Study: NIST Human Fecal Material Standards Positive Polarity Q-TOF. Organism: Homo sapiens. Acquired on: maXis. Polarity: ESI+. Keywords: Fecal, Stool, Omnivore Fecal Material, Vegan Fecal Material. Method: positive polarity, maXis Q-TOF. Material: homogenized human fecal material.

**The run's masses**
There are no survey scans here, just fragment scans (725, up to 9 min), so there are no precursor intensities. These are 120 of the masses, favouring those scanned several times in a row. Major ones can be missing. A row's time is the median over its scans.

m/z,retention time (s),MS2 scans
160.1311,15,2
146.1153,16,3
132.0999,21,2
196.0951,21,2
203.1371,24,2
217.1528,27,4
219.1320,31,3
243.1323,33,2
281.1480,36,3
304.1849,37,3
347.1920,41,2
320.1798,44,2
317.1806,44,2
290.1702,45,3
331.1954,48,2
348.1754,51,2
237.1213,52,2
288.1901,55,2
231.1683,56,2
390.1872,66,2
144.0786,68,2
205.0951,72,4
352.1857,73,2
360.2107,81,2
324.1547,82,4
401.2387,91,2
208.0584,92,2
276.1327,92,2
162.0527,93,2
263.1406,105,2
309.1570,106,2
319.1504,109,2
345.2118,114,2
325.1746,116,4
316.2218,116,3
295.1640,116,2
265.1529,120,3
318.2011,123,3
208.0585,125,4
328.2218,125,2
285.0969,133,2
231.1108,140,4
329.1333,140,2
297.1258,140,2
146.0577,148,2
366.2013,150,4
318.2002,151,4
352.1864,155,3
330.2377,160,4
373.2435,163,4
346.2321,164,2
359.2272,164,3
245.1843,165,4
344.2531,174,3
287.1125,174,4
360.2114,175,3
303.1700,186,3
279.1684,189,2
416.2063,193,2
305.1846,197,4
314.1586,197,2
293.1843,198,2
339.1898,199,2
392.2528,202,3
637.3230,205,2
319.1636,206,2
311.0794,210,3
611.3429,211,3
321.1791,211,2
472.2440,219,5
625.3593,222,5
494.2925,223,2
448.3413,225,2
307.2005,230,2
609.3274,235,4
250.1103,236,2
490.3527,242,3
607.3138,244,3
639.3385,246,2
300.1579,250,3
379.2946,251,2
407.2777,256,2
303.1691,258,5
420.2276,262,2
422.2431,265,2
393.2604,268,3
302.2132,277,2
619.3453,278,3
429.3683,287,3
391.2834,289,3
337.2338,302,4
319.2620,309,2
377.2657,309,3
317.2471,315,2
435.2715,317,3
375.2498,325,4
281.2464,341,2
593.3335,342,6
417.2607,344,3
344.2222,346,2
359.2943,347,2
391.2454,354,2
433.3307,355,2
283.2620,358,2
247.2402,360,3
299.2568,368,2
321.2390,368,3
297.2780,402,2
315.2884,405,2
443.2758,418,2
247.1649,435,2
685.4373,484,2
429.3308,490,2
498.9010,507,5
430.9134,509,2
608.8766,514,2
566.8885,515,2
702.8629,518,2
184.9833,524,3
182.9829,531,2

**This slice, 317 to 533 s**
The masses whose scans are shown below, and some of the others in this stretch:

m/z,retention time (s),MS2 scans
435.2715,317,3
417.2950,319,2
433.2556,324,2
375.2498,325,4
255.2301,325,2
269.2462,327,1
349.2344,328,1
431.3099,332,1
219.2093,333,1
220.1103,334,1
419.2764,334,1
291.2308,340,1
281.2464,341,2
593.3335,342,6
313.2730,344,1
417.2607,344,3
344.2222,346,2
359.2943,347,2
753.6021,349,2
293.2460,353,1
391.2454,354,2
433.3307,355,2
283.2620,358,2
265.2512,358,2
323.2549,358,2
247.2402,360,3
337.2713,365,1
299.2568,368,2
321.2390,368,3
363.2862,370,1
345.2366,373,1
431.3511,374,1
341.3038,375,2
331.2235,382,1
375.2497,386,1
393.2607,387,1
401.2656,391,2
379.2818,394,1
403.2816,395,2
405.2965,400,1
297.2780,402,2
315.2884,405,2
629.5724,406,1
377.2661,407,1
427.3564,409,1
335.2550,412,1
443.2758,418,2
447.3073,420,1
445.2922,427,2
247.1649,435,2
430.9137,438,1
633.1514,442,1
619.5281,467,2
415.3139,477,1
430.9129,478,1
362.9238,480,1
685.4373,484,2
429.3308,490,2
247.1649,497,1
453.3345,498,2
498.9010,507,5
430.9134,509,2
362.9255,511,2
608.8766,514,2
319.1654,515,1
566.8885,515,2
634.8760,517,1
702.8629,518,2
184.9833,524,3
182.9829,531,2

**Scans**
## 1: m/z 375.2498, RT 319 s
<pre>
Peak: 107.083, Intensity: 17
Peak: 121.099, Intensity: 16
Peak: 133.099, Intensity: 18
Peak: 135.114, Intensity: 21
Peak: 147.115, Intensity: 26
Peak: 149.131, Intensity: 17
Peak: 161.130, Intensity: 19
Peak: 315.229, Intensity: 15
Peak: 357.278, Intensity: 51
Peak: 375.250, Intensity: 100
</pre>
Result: Best ion formula, uncertain: C23H35O4+.

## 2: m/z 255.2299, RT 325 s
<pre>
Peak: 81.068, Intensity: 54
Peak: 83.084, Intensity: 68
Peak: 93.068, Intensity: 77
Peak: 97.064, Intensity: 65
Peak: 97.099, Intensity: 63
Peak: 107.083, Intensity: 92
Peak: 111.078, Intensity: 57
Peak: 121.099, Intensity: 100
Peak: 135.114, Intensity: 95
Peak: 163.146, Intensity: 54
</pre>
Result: Low-mass fragments fit 97.099 C7H13+, 83.084 C6H11+. Formula: undetermined. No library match.

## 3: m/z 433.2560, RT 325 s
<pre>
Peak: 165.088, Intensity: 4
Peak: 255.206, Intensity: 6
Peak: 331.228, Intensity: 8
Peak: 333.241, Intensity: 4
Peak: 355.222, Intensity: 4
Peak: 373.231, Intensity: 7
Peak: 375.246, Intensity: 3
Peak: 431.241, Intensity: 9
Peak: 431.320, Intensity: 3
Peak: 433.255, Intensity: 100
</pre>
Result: Mass differences fit C2H4O2 to 373.231. Formula: undetermined. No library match.

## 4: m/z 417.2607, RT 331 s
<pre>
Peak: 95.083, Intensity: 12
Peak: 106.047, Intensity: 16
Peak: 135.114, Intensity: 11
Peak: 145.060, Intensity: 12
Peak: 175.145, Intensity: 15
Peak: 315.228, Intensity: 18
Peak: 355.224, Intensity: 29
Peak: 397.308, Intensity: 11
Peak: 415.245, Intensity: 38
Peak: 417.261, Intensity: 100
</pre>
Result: Peaks explained: 355.224 C23H31O3+, 315.228 C21H31O2+, 135.114 C10H15+, 95.083 C7H11+. Best ion formula, uncertain: C25H37O5+.
Chance of each structure for C25H36O5 [M+H]+: Pregnenolone succinate, CC(=O)C1CCC2C3CC=C4CC(OC(=O)CCC(=O)O)CCC4(C)C3CCC12C, p=0.10; CC(=O)OC1CCC2(C=O)C(=CCC3C2CCC2(C)C(C(C)OC(C)=O)CCC32)C1, p=0.04; CC(=O)C1CCC2C3CCC4CC(OC(=O)CCC(=O)O)C=CC4(C)C3CCC12C, p=0.03; not listed, p=0.83

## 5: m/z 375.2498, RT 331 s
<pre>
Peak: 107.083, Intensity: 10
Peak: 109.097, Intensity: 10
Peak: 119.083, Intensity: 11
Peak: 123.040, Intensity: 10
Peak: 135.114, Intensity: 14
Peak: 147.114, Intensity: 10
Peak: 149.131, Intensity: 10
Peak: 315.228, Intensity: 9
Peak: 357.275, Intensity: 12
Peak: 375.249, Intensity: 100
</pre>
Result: Mass differences fit C2H4O2 to 315.228. Best ion formula, uncertain: C23H35O4+. A better scan would help confirm this.

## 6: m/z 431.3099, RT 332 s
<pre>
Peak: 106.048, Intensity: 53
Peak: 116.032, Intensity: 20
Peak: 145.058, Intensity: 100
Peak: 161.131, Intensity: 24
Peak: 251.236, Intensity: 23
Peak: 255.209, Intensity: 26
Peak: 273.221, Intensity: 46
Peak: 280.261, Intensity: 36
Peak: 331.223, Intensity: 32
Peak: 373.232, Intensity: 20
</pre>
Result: Peaks explained: 331.223 C21H31O3+, 280.261 C18H34NO+, 255.209 C19H27+, 161.131 C12H17+, 145.058 C5H9N2O3+, 106.048 C3H8NO3+. C22H43N2O6+; most likely C22H42N2O6 as [M+H]+. No structure assigned. Class: Carboxylic acids and derivatives.

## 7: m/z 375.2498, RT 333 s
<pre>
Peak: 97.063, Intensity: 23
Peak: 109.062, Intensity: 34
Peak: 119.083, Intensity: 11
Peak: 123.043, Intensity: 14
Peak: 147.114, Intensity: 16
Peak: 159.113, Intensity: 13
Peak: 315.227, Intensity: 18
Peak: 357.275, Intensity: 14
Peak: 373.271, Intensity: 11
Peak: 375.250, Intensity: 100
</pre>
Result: Mass differences fit C2H4O2 to 315.227. Best ion formula, uncertain: C23H35O4+. A better scan would help confirm this.

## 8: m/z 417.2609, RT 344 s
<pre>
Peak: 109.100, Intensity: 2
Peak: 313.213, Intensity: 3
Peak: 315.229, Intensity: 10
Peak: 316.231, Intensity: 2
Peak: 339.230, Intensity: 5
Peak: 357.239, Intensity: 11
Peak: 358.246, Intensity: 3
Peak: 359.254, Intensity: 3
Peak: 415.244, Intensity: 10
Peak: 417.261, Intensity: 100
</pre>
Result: Mass differences fit C2H4O2 to 357.239. Low-mass fragments fit 109.100 C8H13+. Formula: undetermined. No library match.

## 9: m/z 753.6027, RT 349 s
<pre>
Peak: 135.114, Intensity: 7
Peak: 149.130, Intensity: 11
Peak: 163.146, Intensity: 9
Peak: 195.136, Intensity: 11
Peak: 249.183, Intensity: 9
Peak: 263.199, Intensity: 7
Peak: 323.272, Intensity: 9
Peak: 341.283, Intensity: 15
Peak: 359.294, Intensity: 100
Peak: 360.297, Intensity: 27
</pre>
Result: Ion formula C48H81O6+; adduct and structure open.

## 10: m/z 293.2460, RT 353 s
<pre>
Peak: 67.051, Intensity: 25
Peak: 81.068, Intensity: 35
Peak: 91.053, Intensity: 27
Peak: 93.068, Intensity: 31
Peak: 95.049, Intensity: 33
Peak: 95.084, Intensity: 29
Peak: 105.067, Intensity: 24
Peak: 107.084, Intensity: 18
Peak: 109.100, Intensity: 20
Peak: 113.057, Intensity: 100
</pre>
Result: Assigned ions: 113.057 C6H9O2+, 81.068 C6H9+. Ion formula C19H33O2+; adduct and structure open.
Chance of each structure for C19H32O2 [M+H]+: 2-methyl-4-tetradec-13-enyl-2H-furan-5-one, C=CCCCCCCCCCCCCC1=CC(C)OC1=O, p=0.09; 1-hydroxynonadeca-2,5,14-trien-4-one, CCCCC=CCCCCCCCC=CC(=O)C=CCO, p=0.06; not listed, p=0.85

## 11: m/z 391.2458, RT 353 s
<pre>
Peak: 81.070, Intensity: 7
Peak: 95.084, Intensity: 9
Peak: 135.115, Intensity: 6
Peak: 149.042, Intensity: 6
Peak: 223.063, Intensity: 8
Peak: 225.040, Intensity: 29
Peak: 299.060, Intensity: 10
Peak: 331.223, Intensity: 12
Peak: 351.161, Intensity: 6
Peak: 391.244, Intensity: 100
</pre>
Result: Mass differences fit C2H4O2 to 331.223. Best ion formula, uncertain: C23H35O5+.

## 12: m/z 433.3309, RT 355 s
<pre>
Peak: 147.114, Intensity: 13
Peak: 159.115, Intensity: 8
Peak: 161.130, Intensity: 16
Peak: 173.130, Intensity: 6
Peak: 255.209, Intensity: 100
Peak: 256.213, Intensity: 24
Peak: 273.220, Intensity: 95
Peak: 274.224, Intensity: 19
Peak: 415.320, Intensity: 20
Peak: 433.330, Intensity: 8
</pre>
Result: [M+H]+ of C27H44O4; a weak lead is Barbourgenin, CC1C2C(CC3C4CCC5CC(O)CCC5(C)C4CCC32C)OC12CCC(CO)CO2 or something close to it.

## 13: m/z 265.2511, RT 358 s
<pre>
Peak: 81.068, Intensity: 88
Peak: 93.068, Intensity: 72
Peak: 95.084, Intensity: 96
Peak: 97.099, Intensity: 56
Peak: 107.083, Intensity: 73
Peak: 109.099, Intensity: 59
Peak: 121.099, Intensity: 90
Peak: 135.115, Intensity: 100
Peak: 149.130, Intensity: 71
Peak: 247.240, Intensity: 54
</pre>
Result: Mass differences fit H2O to 247.240. Fragments: 135.115 C10H15+, 121.099 C9H13+, 95.084 C7H11+. Ion formula C18H33O+; adduct and structure open.

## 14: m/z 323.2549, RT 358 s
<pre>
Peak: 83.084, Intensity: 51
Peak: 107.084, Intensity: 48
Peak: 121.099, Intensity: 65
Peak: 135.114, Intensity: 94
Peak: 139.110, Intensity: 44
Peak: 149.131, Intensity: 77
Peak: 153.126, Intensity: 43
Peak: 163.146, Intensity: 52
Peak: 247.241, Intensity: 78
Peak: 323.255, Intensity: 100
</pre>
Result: Low-mass fragments fit 149.131 C11H17+, 107.084 C8H11+, 83.084 C6H11+. Formula: undetermined. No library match.

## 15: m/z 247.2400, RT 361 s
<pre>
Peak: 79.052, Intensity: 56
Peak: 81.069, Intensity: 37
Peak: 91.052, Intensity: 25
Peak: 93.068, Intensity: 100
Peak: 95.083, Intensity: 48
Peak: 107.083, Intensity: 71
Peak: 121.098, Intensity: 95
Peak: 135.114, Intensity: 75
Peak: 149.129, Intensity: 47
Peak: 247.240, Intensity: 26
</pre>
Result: Best ion formula, uncertain: C18H31+. Possibly formed in the source. Much of the strong signal is not assigned to this ion.

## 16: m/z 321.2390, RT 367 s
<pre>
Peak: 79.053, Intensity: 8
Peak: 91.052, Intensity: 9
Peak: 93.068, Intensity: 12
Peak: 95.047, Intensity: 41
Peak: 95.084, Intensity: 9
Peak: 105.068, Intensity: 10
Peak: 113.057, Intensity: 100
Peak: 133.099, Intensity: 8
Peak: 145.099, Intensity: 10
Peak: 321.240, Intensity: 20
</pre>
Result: Ion formula C18H34NaO3+; adduct and structure open. Another ion of the same compound would help confirm this.

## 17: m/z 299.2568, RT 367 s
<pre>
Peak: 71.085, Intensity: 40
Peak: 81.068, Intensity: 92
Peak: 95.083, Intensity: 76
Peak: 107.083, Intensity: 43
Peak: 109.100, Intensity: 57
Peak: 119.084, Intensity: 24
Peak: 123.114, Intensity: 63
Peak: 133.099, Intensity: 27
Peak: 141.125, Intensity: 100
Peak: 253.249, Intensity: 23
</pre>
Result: Mass differences fit CH2O2 to 253.249. Assigned product ions: 141.125 C9H17O+, 123.114 C9H15+, 109.100 C8H13+, 95.083 C7H11+, 81.068 C6H9+, 71.085 C5H11+. Tentatively 10-Oxooctadecanoic acid, CCCCCCCCC(=O)CCCCCCCCC(=O)O (C18H34O3, [M+H]+). Class: Fatty Acyls.
Chance of each structure for C18H34O3 [M+H]+: 10-Oxooctadecanoic acid, CCCCCCCCC(=O)CCCCCCCCC(=O)O, p=0.65; not listed, p=0.35

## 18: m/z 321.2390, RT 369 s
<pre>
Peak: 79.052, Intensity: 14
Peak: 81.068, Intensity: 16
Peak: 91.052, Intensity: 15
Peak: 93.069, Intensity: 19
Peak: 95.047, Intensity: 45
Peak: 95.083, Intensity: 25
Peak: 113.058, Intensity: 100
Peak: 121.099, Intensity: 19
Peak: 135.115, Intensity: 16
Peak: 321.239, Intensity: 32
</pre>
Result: Elutes with scan 17, and together they fit one molecule, C18H34O3, as [M+H]+ there and [M+Na]+ here. Tentatively 10-Oxooctadecanoic acid, CCCCCCCCC(=O)CCCCCCCCC(=O)O (C18H34O3, [M+Na]+). Another ion of the same compound would help confirm this.

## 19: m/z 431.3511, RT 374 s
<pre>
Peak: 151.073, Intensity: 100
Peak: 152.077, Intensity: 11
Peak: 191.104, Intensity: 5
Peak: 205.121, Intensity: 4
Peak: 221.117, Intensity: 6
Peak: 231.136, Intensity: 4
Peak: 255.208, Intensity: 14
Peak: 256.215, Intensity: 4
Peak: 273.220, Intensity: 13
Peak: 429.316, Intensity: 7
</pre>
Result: Ion formula C28H47O3+; adduct and structure open. Class: Prenol lipids.

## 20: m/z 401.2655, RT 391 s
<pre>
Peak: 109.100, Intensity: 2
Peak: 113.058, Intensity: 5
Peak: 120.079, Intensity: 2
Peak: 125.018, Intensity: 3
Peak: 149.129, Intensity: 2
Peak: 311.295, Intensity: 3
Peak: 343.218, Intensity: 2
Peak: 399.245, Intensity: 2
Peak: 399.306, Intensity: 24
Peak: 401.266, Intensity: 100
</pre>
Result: Low-mass fragments fit 109.100 C8H13+. Formula: undetermined. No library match.

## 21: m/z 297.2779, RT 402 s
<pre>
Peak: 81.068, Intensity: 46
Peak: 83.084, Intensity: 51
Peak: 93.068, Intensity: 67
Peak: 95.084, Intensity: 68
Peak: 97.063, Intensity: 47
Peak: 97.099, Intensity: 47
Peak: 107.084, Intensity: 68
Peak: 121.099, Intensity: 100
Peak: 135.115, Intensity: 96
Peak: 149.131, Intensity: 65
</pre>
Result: Ion formula C19H37O2+; adduct and structure open. Class: Fatty Acyls.

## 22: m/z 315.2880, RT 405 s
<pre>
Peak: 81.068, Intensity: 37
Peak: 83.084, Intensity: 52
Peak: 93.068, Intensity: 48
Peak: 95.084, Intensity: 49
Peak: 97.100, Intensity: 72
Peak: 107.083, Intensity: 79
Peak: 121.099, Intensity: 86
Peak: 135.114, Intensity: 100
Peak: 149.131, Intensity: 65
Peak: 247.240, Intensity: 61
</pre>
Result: C19H39O3+; most likely C19H38O3 as [M+H]+. No structure assigned.

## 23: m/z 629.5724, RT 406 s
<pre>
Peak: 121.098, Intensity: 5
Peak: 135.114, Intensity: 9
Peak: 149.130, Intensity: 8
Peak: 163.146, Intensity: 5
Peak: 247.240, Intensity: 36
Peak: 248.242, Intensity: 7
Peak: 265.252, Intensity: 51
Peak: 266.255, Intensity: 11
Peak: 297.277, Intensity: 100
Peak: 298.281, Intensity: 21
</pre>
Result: Assigned ions: 297.277 C19H37O2+, 265.252 C18H33O+, 247.240 C18H31+, 135.114 C10H15+. Ion formula C38H77O6+; adduct and structure open.

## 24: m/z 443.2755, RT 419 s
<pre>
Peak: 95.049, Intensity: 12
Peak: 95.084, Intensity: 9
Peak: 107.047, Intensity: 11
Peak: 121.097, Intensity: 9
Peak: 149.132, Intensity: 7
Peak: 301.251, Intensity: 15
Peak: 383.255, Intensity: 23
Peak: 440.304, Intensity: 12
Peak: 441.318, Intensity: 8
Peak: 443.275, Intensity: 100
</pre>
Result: C25H40NaO5+; most likely C25H40O5 as [M+Na]+. No structure assigned.

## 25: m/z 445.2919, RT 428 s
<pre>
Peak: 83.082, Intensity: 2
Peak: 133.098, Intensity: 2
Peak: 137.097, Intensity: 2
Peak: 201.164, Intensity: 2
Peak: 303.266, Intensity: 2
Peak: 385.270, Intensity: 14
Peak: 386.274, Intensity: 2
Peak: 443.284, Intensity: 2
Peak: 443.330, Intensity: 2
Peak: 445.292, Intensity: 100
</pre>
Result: Mass differences fit C2H4O2 to 385.270. Formula: undetermined. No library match.

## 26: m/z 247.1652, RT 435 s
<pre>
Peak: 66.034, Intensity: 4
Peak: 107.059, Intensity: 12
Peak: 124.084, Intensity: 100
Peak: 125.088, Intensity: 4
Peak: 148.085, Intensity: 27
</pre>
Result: Best ion formula, uncertain: C12H19N6+. A better scan would help confirm this. Much of the strong signal is not assigned to this ion.

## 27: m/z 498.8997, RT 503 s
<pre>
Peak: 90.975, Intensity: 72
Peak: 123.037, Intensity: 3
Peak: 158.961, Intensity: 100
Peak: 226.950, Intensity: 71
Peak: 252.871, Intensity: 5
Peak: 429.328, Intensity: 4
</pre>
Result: Reads as salt cluster ion.

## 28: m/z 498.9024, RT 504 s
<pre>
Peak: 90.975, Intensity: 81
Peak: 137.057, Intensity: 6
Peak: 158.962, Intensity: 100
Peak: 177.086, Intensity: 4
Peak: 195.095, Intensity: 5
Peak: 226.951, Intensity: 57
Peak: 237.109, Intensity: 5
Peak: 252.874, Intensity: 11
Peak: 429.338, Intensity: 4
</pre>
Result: Reads as salt cluster ion.

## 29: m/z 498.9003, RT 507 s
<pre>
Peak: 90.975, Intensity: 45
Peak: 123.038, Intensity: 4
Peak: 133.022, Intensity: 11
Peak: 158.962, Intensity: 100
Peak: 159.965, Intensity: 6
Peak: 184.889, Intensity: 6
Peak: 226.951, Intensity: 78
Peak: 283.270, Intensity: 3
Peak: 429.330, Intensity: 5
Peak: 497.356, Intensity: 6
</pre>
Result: Reads as salt cluster ion.

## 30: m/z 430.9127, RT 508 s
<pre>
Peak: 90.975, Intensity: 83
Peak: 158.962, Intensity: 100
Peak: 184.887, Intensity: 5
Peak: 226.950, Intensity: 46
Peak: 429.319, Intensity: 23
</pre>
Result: Reads as salt cluster ion.

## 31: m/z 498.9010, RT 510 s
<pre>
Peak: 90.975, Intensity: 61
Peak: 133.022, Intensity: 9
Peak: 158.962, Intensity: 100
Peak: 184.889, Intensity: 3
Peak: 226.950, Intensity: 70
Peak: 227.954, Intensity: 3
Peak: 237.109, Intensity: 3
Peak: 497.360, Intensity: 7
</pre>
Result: Reads as salt cluster ion.

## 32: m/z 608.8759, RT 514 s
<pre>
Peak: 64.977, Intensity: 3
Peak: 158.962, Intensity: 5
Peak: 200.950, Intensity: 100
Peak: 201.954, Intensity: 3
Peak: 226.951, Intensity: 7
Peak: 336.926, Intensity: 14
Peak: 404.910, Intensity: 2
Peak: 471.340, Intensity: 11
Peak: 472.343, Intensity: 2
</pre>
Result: Reads as inorganic or metal-containing ion.

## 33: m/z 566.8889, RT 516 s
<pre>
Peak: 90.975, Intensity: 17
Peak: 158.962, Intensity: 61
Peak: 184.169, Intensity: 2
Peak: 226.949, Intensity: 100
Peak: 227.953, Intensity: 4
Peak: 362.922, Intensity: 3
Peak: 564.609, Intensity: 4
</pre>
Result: Reads as salt cluster ion.

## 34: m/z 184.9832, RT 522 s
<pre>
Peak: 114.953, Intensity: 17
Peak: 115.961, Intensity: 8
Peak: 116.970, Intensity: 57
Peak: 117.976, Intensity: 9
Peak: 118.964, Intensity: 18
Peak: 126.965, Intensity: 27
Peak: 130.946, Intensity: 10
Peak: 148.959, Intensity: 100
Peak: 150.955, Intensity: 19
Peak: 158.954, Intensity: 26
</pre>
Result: Reads as inorganic or metal-containing ion.

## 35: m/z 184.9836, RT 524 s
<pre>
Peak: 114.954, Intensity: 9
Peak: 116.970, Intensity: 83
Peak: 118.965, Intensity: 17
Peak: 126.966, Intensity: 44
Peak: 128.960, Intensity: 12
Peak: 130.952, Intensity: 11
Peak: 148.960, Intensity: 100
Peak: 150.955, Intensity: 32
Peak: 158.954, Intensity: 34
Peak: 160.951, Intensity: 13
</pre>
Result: Reads as inorganic or metal-containing ion.

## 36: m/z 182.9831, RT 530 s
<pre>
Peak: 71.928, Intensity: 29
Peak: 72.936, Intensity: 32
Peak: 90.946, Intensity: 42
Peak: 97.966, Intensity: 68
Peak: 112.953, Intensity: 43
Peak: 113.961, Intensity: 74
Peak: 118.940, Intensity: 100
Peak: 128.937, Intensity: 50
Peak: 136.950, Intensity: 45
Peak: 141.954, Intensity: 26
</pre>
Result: Reads as inorganic or metal-containing ion.

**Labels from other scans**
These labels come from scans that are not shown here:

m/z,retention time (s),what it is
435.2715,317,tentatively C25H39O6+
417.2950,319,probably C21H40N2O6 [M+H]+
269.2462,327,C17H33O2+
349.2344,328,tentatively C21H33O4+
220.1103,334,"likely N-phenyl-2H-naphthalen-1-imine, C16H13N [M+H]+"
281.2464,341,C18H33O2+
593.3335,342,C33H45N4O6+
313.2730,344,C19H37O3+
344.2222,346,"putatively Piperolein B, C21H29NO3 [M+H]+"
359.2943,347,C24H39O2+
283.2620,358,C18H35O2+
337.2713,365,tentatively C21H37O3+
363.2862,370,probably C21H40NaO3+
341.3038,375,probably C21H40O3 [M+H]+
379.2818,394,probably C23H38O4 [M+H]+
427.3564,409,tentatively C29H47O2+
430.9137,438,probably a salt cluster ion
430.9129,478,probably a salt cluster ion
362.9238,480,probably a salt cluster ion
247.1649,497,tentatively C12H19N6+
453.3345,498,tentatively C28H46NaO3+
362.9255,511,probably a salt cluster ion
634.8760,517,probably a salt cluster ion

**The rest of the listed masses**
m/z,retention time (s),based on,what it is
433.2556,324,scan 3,unlabelled
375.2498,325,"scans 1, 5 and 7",tentatively C23H35O4+
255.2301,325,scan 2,unlabelled
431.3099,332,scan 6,probably C22H42N2O6 [M+H]+
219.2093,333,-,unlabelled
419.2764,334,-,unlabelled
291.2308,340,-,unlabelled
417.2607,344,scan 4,tentatively C25H37O5+
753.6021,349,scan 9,probably C48H81O6+
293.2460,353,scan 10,C19H33O2+
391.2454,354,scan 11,tentatively C23H35O5+
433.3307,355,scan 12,"tentatively Barbourgenin or an isomer, C27H44O4 [M+H]+"
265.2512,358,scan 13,C18H33O+
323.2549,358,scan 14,unlabelled
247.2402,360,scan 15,tentatively C18H31+ (the spectrum may be mixed)
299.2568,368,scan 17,"tentatively 10-Oxooctadecanoic acid, C18H34O3 [M+H]+"
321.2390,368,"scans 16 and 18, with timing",probably [M+Na]+ of the molecule that gives 299.2568 (tentatively 10-Oxooctadecanoic acid)
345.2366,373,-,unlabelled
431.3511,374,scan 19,C28H47O3+
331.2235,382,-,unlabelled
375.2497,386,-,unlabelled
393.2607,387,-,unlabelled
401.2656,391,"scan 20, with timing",probably [M+Na]+ of the molecule that gives 379.2818 (C23H38O4)
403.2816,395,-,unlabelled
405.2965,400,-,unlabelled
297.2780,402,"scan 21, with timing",probably [M+H-H2O]+ of the molecule that gives 315.2884 (C19H38O3)
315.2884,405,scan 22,probably C19H38O3 [M+H]+
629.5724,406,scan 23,C38H77O6+
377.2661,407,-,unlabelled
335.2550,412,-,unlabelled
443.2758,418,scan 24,probably C25H40O5 [M+Na]+
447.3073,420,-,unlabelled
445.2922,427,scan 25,unlabelled
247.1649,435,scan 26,tentatively C12H19N6+ (the spectrum may be mixed)
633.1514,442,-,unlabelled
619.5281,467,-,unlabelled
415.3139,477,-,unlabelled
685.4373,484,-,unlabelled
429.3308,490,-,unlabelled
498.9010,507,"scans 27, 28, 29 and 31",probably a salt cluster ion
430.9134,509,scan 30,probably a salt cluster ion
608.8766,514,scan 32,probably an inorganic or metal-containing ion
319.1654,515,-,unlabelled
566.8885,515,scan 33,probably a salt cluster ion
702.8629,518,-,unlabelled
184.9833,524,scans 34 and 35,probably an inorganic or metal-containing ion
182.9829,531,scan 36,probably an inorganic or metal-containing ion

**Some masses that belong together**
- At 368 s, 2 masses probably come from one molecule, tentatively 10-Oxooctadecanoic acid (C18H34O3): 299.2568 [M+H]+ and 321.2390 [M+Na]+.
- At 394 s, 2 masses probably come from one molecule, C23H38O4: 379.2818 [M+H]+ and 401.2656 [M+Na]+.
- At 405 s, 2 masses probably come from one molecule, C19H38O3: 315.2884 [M+H]+ and 297.2780 [M+H-H2O]+.